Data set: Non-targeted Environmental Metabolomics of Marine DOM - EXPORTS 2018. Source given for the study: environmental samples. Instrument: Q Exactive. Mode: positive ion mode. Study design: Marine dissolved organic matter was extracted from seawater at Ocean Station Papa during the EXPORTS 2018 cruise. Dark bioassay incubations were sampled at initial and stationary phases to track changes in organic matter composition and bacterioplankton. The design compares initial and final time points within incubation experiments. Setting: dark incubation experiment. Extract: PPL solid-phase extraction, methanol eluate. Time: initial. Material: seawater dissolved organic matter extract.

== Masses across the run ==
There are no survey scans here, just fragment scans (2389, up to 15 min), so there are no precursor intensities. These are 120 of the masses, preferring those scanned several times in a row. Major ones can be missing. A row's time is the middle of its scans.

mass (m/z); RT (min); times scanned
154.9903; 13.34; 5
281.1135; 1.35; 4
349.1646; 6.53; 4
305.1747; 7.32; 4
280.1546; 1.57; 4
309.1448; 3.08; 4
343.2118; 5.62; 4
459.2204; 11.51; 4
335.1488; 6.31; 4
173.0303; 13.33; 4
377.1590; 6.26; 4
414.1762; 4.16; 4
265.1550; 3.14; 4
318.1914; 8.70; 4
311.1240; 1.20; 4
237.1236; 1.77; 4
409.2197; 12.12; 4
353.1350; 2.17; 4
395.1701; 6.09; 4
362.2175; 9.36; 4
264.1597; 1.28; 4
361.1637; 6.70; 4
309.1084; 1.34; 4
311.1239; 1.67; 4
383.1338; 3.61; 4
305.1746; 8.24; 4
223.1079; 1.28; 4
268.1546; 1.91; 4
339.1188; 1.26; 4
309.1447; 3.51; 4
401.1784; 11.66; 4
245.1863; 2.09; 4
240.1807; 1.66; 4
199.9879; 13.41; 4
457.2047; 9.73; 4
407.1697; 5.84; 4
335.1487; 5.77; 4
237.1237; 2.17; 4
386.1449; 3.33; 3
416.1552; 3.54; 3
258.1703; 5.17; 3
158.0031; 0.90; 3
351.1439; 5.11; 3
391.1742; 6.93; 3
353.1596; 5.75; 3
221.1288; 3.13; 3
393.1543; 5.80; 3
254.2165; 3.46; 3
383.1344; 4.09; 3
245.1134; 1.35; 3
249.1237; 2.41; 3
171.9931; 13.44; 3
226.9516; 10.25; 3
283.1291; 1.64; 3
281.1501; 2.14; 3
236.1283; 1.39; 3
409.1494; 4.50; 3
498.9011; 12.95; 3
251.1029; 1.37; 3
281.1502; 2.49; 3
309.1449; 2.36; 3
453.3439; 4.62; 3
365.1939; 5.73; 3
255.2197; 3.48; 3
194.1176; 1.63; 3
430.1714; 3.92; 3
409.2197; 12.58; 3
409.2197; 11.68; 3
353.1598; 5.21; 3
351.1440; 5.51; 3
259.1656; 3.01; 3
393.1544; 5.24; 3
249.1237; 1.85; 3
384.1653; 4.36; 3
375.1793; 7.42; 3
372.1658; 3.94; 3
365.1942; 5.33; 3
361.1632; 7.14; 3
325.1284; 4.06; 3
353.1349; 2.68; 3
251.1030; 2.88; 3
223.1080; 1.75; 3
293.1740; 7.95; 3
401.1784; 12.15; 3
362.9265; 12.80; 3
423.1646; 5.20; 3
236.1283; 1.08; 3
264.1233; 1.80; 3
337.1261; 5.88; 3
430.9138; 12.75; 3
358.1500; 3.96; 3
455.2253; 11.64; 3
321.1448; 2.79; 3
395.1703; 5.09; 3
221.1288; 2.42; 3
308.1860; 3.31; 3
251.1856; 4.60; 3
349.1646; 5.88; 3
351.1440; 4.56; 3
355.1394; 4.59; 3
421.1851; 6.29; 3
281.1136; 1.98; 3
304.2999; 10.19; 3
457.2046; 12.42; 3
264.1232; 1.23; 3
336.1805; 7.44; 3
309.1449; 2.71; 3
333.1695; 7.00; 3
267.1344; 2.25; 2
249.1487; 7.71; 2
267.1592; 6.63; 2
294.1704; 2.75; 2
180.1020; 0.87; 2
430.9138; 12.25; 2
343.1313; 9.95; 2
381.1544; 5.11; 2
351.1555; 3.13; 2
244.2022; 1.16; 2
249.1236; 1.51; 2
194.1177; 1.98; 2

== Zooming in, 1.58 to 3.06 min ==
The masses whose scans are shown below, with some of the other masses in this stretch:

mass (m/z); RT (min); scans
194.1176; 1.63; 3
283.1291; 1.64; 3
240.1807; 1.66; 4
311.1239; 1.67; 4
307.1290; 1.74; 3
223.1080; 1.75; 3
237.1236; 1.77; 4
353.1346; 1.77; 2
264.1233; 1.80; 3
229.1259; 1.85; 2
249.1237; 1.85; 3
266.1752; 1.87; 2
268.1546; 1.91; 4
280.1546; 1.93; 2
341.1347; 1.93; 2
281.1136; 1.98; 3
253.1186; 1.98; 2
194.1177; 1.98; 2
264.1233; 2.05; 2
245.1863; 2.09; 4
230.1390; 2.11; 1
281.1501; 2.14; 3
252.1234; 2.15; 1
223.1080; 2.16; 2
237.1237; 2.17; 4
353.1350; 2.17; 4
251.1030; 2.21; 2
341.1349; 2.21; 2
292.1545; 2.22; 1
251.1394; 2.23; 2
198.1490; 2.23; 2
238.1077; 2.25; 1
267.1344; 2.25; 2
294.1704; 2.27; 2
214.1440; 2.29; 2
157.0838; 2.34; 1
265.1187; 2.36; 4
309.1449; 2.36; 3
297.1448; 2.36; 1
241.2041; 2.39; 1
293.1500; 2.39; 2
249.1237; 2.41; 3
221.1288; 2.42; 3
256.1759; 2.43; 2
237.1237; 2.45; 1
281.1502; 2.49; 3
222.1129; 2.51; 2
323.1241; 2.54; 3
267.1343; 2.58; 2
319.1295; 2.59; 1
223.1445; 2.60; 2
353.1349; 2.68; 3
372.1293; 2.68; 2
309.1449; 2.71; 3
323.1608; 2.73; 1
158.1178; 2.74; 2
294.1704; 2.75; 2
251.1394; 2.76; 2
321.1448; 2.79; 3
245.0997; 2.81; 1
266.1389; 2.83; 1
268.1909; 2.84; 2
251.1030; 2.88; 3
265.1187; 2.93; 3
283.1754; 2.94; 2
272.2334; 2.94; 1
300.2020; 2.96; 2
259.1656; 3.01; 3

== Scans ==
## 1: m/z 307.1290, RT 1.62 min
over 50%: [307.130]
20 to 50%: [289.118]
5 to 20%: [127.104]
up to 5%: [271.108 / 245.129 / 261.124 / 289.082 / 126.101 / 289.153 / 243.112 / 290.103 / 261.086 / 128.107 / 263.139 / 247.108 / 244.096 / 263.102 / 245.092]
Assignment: Tentative composition C15H19N2O5+. (p = 0.84).
Annotated peaks:
  307.130 precursor
  290.103 C15H16NO5+
  289.118 C15H17N2O4+
  271.108 C15H15N2O3+
  263.139 C14H19N2O3+
  263.102 C13H15N2O4+
  261.124 C14H17N2O3+
  247.108 C13H15N2O3+
  245.129 C14H17N2O2+
  245.092 C13H13N2O3+
  244.096 C14H14NO3+
  243.112 C14H15N2O2+

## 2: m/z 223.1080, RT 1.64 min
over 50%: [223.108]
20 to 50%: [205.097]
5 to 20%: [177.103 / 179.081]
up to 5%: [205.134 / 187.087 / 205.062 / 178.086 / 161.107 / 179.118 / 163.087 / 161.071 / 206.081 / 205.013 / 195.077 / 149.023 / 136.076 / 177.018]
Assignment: The ion is C11H15N2O3+. (p = 1.00).
Annotated peaks:
  223.108 precursor
  206.081 C11H12NO3+
  205.097 C11H13N2O2+
  195.077 C9H11N2O3+
  187.087 C11H11N2O+
  179.118 C10H15N2O+
  179.081 C9H11N2O2+
  178.086 C10H12NO2+
  177.103 C10H13N2O+
  163.087 C9H11N2O+
  161.107 C10H13N2+
  161.071 C9H9N2O+
  149.023 C8H5O3+
  136.076 C8H10NO+

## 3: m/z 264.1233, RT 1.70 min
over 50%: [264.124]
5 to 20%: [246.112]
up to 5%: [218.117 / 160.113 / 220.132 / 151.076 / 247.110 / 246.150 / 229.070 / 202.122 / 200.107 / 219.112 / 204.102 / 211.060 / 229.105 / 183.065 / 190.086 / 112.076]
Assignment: The ion is C14H18NO4+. (p = 1.00).
Annotated peaks:
  264.124 precursor
  246.112 C14H16NO3+
  218.117 C13H16NO2+
  204.102 C12H14NO2+
  202.122 C13H16NO+
  200.107 C13H14NO+
  190.086 C11H12NO2+
  183.065 C9H11O4+
  160.113 C11H14N+
  151.076 C9H11O2+
  112.076 C6H10NO+

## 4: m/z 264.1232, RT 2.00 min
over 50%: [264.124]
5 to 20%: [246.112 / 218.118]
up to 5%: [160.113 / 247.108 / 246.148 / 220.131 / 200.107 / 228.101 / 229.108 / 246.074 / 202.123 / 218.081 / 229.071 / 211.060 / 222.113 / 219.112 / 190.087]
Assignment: The ion is C14H18NO4+. (p = 1.00).
Annotated peaks:
  264.124 precursor
  246.112 C14H16NO3+
  228.101 C14H14NO2+
  222.113 C12H16NO3+
  218.118 C13H16NO2+
  218.081 C12H12NO3+
  202.123 C13H16NO+
  200.107 C13H14NO+
  190.087 C11H12NO2+
  160.113 C11H14N+

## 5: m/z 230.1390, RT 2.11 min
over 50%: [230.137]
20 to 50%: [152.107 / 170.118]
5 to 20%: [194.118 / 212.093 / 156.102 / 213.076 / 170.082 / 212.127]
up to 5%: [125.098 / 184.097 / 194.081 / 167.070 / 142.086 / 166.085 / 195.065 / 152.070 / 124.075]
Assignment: Likely formula C11H19NO4 ([M+H]+, ion C11H20NO4+). (p = 0.86).
Annotated peaks:
  230.137 precursor
  194.118 C11H16NO2+
  184.097 C9H14NO3+
  170.118 C9H16NO2+
  170.082 C8H12NO3+
  167.070 C9H11O3+
  156.102 C8H14NO2+
  152.107 C9H14NO+
  152.070 C8H10NO2+
  142.086 C7H12NO2+
  124.075 C7H10NO+

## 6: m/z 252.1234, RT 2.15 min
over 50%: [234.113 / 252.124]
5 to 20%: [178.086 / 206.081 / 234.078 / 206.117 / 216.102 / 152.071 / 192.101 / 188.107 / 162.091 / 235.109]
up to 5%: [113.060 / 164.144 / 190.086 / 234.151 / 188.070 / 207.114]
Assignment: Likely formula C13H17NO4 ([M+H]+, ion C13H18NO4+). (p = 0.91).
Annotated peaks:
  252.124 precursor
  234.113 C13H16NO3+
  216.102 C13H14NO2+
  206.117 C12H16NO2+
  206.081 C11H12NO3+
  192.101 C11H14NO2+
  190.086 C11H12NO2+
  188.107 C12H14NO+
  178.086 C10H12NO2+
  164.144 C11H18N+
  162.091 C10H12NO+
  152.071 C8H10NO2+
  113.060 C6H9O2+

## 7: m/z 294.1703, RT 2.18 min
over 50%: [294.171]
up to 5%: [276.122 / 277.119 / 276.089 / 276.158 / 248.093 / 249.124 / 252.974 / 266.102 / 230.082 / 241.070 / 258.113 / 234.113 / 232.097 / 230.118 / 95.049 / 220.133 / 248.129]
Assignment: Tentative composition C16H24NO4+.

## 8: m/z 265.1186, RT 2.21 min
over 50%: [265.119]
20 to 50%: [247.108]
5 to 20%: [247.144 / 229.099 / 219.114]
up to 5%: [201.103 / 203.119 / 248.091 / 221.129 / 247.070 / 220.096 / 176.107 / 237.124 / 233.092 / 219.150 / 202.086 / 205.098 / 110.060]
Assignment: The ion is C13H17N2O4+. (p = 1.00).
Annotated peaks:
  265.119 precursor
  248.091 C13H14NO4+
  247.108 C13H15N2O3+
  237.124 C12H17N2O3+
  233.092 C12H13N2O3+
  221.129 C12H17N2O2+
  220.096 C12H14NO3+
  219.114 C12H15N2O2+
  205.098 C11H13N2O2+
  203.119 C12H15N2O+
  202.086 C12H12NO2+
  201.103 C12H13N2O+
  176.107 C11H14NO+
  110.060 C6H8NO+

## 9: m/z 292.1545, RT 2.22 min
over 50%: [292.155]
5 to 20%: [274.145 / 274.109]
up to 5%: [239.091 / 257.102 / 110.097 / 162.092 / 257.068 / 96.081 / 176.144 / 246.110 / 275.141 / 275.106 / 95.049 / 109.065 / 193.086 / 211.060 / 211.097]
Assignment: The ion is C16H22NO4+. (p = 0.96).
Annotated peaks:
  292.155 precursor
  274.145 C16H20NO3+
  211.097 C11H15O4+
  193.086 C11H13O3+
  176.144 C12H18N+
  162.092 C10H12NO+
  110.097 C7H12N+
  109.065 C7H9O+
  96.081 C6H10N+
  95.049 C6H7O+

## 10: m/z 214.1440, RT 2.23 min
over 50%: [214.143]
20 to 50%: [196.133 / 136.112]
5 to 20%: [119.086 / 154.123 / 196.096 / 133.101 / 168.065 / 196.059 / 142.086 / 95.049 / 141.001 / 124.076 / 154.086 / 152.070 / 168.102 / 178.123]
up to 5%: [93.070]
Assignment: The ion is C11H20NO3+. (p = 1.00).
Annotated peaks:
  214.143 precursor
  196.133 C11H18NO2+
  178.123 C11H16NO+
  168.102 C9H14NO2+
  154.123 C9H16NO+
  154.086 C8H12NO2+
  152.070 C8H10NO2+
  142.086 C7H12NO2+
  136.112 C9H14N+
  133.101 C10H13+
  124.076 C7H10NO+
  119.086 C9H11+
  95.049 C6H7O+
  93.070 C7H9+

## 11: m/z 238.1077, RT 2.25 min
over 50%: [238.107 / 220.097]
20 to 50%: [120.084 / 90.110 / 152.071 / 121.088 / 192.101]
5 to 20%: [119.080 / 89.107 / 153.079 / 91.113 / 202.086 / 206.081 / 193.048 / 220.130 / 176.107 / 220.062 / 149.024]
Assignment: The ion is C12H16NO4+. (p = 0.98).
Annotated peaks:
  238.107 precursor
  220.097 C12H14NO3+
  206.081 C11H12NO3+
  202.086 C12H12NO2+
  192.101 C11H14NO2+
  176.107 C11H14NO+
  153.079 C8H11NO2+•
  152.071 C8H10NO2+
  149.024 C8H5O3+

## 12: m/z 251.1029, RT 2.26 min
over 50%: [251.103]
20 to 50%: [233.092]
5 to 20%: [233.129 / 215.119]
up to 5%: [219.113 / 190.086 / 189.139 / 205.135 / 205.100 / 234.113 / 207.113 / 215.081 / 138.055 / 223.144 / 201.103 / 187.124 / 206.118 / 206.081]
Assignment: The ion is C12H15N2O4+.

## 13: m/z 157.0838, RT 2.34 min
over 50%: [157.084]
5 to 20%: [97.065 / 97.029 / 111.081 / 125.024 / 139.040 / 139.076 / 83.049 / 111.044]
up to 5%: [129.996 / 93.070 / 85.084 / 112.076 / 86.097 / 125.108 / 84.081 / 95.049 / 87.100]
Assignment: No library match. Formula: undetermined. By mass alone: 112.076 C6H10NO+, 111.044 C6H7O2+, 97.029 C5H5O2+, 84.081 C5H10N+, 83.049 C5H7O+.

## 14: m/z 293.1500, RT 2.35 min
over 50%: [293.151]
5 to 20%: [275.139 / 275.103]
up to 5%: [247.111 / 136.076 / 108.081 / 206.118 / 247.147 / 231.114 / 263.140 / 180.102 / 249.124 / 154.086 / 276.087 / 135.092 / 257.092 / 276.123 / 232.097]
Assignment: The ion is C15H21N2O4+. (p = 0.94).
Annotated peaks:
  293.151 precursor
  276.123 C15H18NO4+
  275.139 C15H19N2O3+
  263.140 C14H19N2O3+
  249.124 C13H17N2O3+
  232.097 C13H14NO3+
  206.118 C12H16NO2+
  180.102 C10H14NO2+
  154.086 C8H12NO2+
  136.076 C8H10NO+
  135.092 C8H11N2+
  108.081 C7H10N+

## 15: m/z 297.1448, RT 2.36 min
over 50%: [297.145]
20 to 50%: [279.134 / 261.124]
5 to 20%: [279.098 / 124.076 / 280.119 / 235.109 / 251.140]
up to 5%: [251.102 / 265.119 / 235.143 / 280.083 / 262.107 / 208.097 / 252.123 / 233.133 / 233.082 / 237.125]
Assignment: The ion is C14H21N2O5+. (p = 0.99).
Annotated peaks:
  297.145 precursor
  279.134 C14H19N2O4+
  265.119 C13H17N2O4+
  262.107 C14H16NO4+
  261.124 C14H17N2O3+
  252.123 C13H18NO4+
  251.140 C13H19N2O3+
  235.143 C13H19N2O2+
  233.082 C13H13O4+
  208.097 C11H14NO3+
  124.076 C7H10NO+

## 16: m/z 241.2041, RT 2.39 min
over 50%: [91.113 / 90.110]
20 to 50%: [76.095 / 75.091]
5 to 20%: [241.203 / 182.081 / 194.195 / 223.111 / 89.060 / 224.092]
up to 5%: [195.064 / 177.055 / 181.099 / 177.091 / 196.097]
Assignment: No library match. Formula: undetermined.

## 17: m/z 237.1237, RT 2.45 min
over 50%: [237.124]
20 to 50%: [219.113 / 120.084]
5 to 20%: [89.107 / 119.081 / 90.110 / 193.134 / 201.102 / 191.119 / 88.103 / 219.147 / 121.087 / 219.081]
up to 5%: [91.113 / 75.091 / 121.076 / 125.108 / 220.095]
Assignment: Tentative composition C12H17N2O3+. (p = 0.84).
Annotated peaks:
  237.124 precursor
  219.113 C12H15N2O2+
  201.102 C12H13N2O+
  193.134 C11H17N2O+
  191.119 C11H15N2O+
  125.108 C7H13N2+
  121.076 C7H9N2+
  119.081 C4H11N2O2+
  89.107 C4H13N2+
  75.091 C3H11N2+

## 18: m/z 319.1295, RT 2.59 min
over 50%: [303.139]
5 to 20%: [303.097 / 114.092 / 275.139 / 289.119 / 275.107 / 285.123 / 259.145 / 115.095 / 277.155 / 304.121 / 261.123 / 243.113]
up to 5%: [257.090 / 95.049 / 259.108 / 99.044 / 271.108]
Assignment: Tentative composition C16H19N2O5+. Another ion of the same compound would help confirm this. Some main peaks are unassigned, so the spectrum may be mixed.

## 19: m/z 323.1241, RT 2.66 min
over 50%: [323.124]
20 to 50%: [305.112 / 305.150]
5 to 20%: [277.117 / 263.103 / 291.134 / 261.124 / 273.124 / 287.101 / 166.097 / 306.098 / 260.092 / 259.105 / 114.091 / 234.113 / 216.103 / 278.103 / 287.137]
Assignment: The ion is C15H19N2O6+.

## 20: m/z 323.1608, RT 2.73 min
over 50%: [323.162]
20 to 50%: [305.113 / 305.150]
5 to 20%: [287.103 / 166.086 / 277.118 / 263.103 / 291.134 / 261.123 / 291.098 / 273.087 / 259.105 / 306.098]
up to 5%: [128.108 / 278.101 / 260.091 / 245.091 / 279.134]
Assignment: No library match. Formula: undetermined. Mass differences fit H2O to 305.150, CH4O to 291.134, C2H6O to 277.118.

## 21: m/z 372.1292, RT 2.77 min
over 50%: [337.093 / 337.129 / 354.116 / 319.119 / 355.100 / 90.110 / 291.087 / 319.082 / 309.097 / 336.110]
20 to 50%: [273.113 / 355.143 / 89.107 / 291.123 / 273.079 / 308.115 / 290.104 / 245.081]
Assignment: The ion is C16H22NO9+. A better scan would help confirm this.

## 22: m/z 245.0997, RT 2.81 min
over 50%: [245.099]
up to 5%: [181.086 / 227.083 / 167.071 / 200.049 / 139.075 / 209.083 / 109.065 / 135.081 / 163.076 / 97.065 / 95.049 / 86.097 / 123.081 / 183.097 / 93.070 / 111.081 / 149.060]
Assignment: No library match. Formula: undetermined. By mass alone: 135.081 C9H11O+, 109.065 C7H9O+, 95.049 C6H7O+, 93.070 C7H9+, 86.097 C5H12N+.

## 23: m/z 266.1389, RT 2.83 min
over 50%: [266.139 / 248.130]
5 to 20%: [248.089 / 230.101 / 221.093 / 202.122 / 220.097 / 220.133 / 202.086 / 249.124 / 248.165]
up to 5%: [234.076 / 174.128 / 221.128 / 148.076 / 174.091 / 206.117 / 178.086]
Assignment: Likely calcium adduct ion: CaC11H25NO2Na+. (p = 0.70)

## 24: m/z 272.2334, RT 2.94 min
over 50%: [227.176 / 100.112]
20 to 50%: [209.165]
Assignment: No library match. Formula candidates: C14H30N3O2+, score 0.88. Top candidate: [M+H]+ of C14H29N3O2. If C14H30N3O2+: fragment formulas: 227.176 C12H23N2O2+, 209.165 C12H21N2O+, 100.112 C6H14N+. Mass differences fit C2H7N to 227.176.

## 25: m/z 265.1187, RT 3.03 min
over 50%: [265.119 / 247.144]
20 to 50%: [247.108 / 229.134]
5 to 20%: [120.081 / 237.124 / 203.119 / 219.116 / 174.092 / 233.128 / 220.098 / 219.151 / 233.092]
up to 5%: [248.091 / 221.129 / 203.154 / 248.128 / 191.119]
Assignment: The ion is C13H17N2O4+.

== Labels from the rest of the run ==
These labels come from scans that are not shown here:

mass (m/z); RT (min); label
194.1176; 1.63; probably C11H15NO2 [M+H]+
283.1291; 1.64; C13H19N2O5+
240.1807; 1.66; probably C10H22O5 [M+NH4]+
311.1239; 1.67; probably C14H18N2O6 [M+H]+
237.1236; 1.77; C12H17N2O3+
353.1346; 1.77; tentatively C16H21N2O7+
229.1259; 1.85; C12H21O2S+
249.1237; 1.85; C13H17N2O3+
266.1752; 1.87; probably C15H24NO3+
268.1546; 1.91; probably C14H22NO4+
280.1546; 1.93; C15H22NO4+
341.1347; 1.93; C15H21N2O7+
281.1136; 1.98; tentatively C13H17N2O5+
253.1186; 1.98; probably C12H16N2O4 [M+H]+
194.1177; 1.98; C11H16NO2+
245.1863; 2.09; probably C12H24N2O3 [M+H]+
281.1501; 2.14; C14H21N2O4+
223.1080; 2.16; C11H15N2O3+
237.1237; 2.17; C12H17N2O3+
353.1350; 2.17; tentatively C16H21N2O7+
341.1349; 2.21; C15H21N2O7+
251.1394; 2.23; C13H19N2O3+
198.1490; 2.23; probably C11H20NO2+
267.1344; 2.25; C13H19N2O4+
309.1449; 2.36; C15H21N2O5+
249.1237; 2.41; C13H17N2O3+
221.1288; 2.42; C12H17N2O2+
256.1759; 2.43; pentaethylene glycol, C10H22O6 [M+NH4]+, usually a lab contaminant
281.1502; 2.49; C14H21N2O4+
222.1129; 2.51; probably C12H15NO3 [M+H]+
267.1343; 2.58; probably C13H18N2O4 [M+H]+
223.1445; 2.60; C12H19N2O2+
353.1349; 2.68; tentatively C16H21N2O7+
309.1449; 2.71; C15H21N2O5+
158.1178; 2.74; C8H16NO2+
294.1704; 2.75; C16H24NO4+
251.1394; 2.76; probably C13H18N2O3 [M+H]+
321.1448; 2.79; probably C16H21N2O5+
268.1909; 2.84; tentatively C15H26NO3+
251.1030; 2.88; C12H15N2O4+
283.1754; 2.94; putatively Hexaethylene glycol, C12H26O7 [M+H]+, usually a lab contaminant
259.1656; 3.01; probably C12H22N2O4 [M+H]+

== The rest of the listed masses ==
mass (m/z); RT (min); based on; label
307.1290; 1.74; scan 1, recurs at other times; tentatively C15H19N2O5+ (perhaps background, or a peak's tail)
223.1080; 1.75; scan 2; C11H15N2O3+
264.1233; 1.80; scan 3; C14H18NO4+
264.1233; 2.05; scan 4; C14H18NO4+
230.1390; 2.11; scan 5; probably C11H19NO4 [M+H]+
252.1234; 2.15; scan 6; probably C13H17NO4 [M+H]+
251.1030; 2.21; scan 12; probably C12H15N2O4+
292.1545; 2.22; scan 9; C16H22NO4+
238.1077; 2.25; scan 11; C12H16NO4+
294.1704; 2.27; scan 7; tentatively C16H24NO4+
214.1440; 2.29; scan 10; C11H20NO3+
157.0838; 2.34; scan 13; no label
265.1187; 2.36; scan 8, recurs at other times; C13H17N2O4+ (perhaps background, or a peak's tail)
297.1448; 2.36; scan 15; C14H21N2O5+
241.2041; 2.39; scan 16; no label
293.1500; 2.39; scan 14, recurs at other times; C15H21N2O4+ (perhaps background, or a peak's tail)
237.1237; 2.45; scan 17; tentatively C12H17N2O3+
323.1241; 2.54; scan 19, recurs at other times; probably C15H19N2O6+ (perhaps background, or a peak's tail)
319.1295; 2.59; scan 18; tentatively C16H19N2O5+ (the spectrum may be mixed)
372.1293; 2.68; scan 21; probably C16H22NO9+
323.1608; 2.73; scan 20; no label
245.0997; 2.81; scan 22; no label
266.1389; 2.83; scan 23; probably a calcium adduct ion
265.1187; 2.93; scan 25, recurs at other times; probably C13H17N2O4+ (perhaps background, or a peak's tail)
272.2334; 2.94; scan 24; no label
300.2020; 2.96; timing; probably [M+NH4]+ of the molecule that gives 283.1754 (putatively Hexaethylene glycol), usually a lab contaminant

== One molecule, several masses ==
- At 2.94 min, 2 masses probably come from one molecule, putatively Hexaethylene glycol (C12H26O7), usually a lab contaminant: 283.1754 [M+H]+ and 300.2020 [M+NH4]+.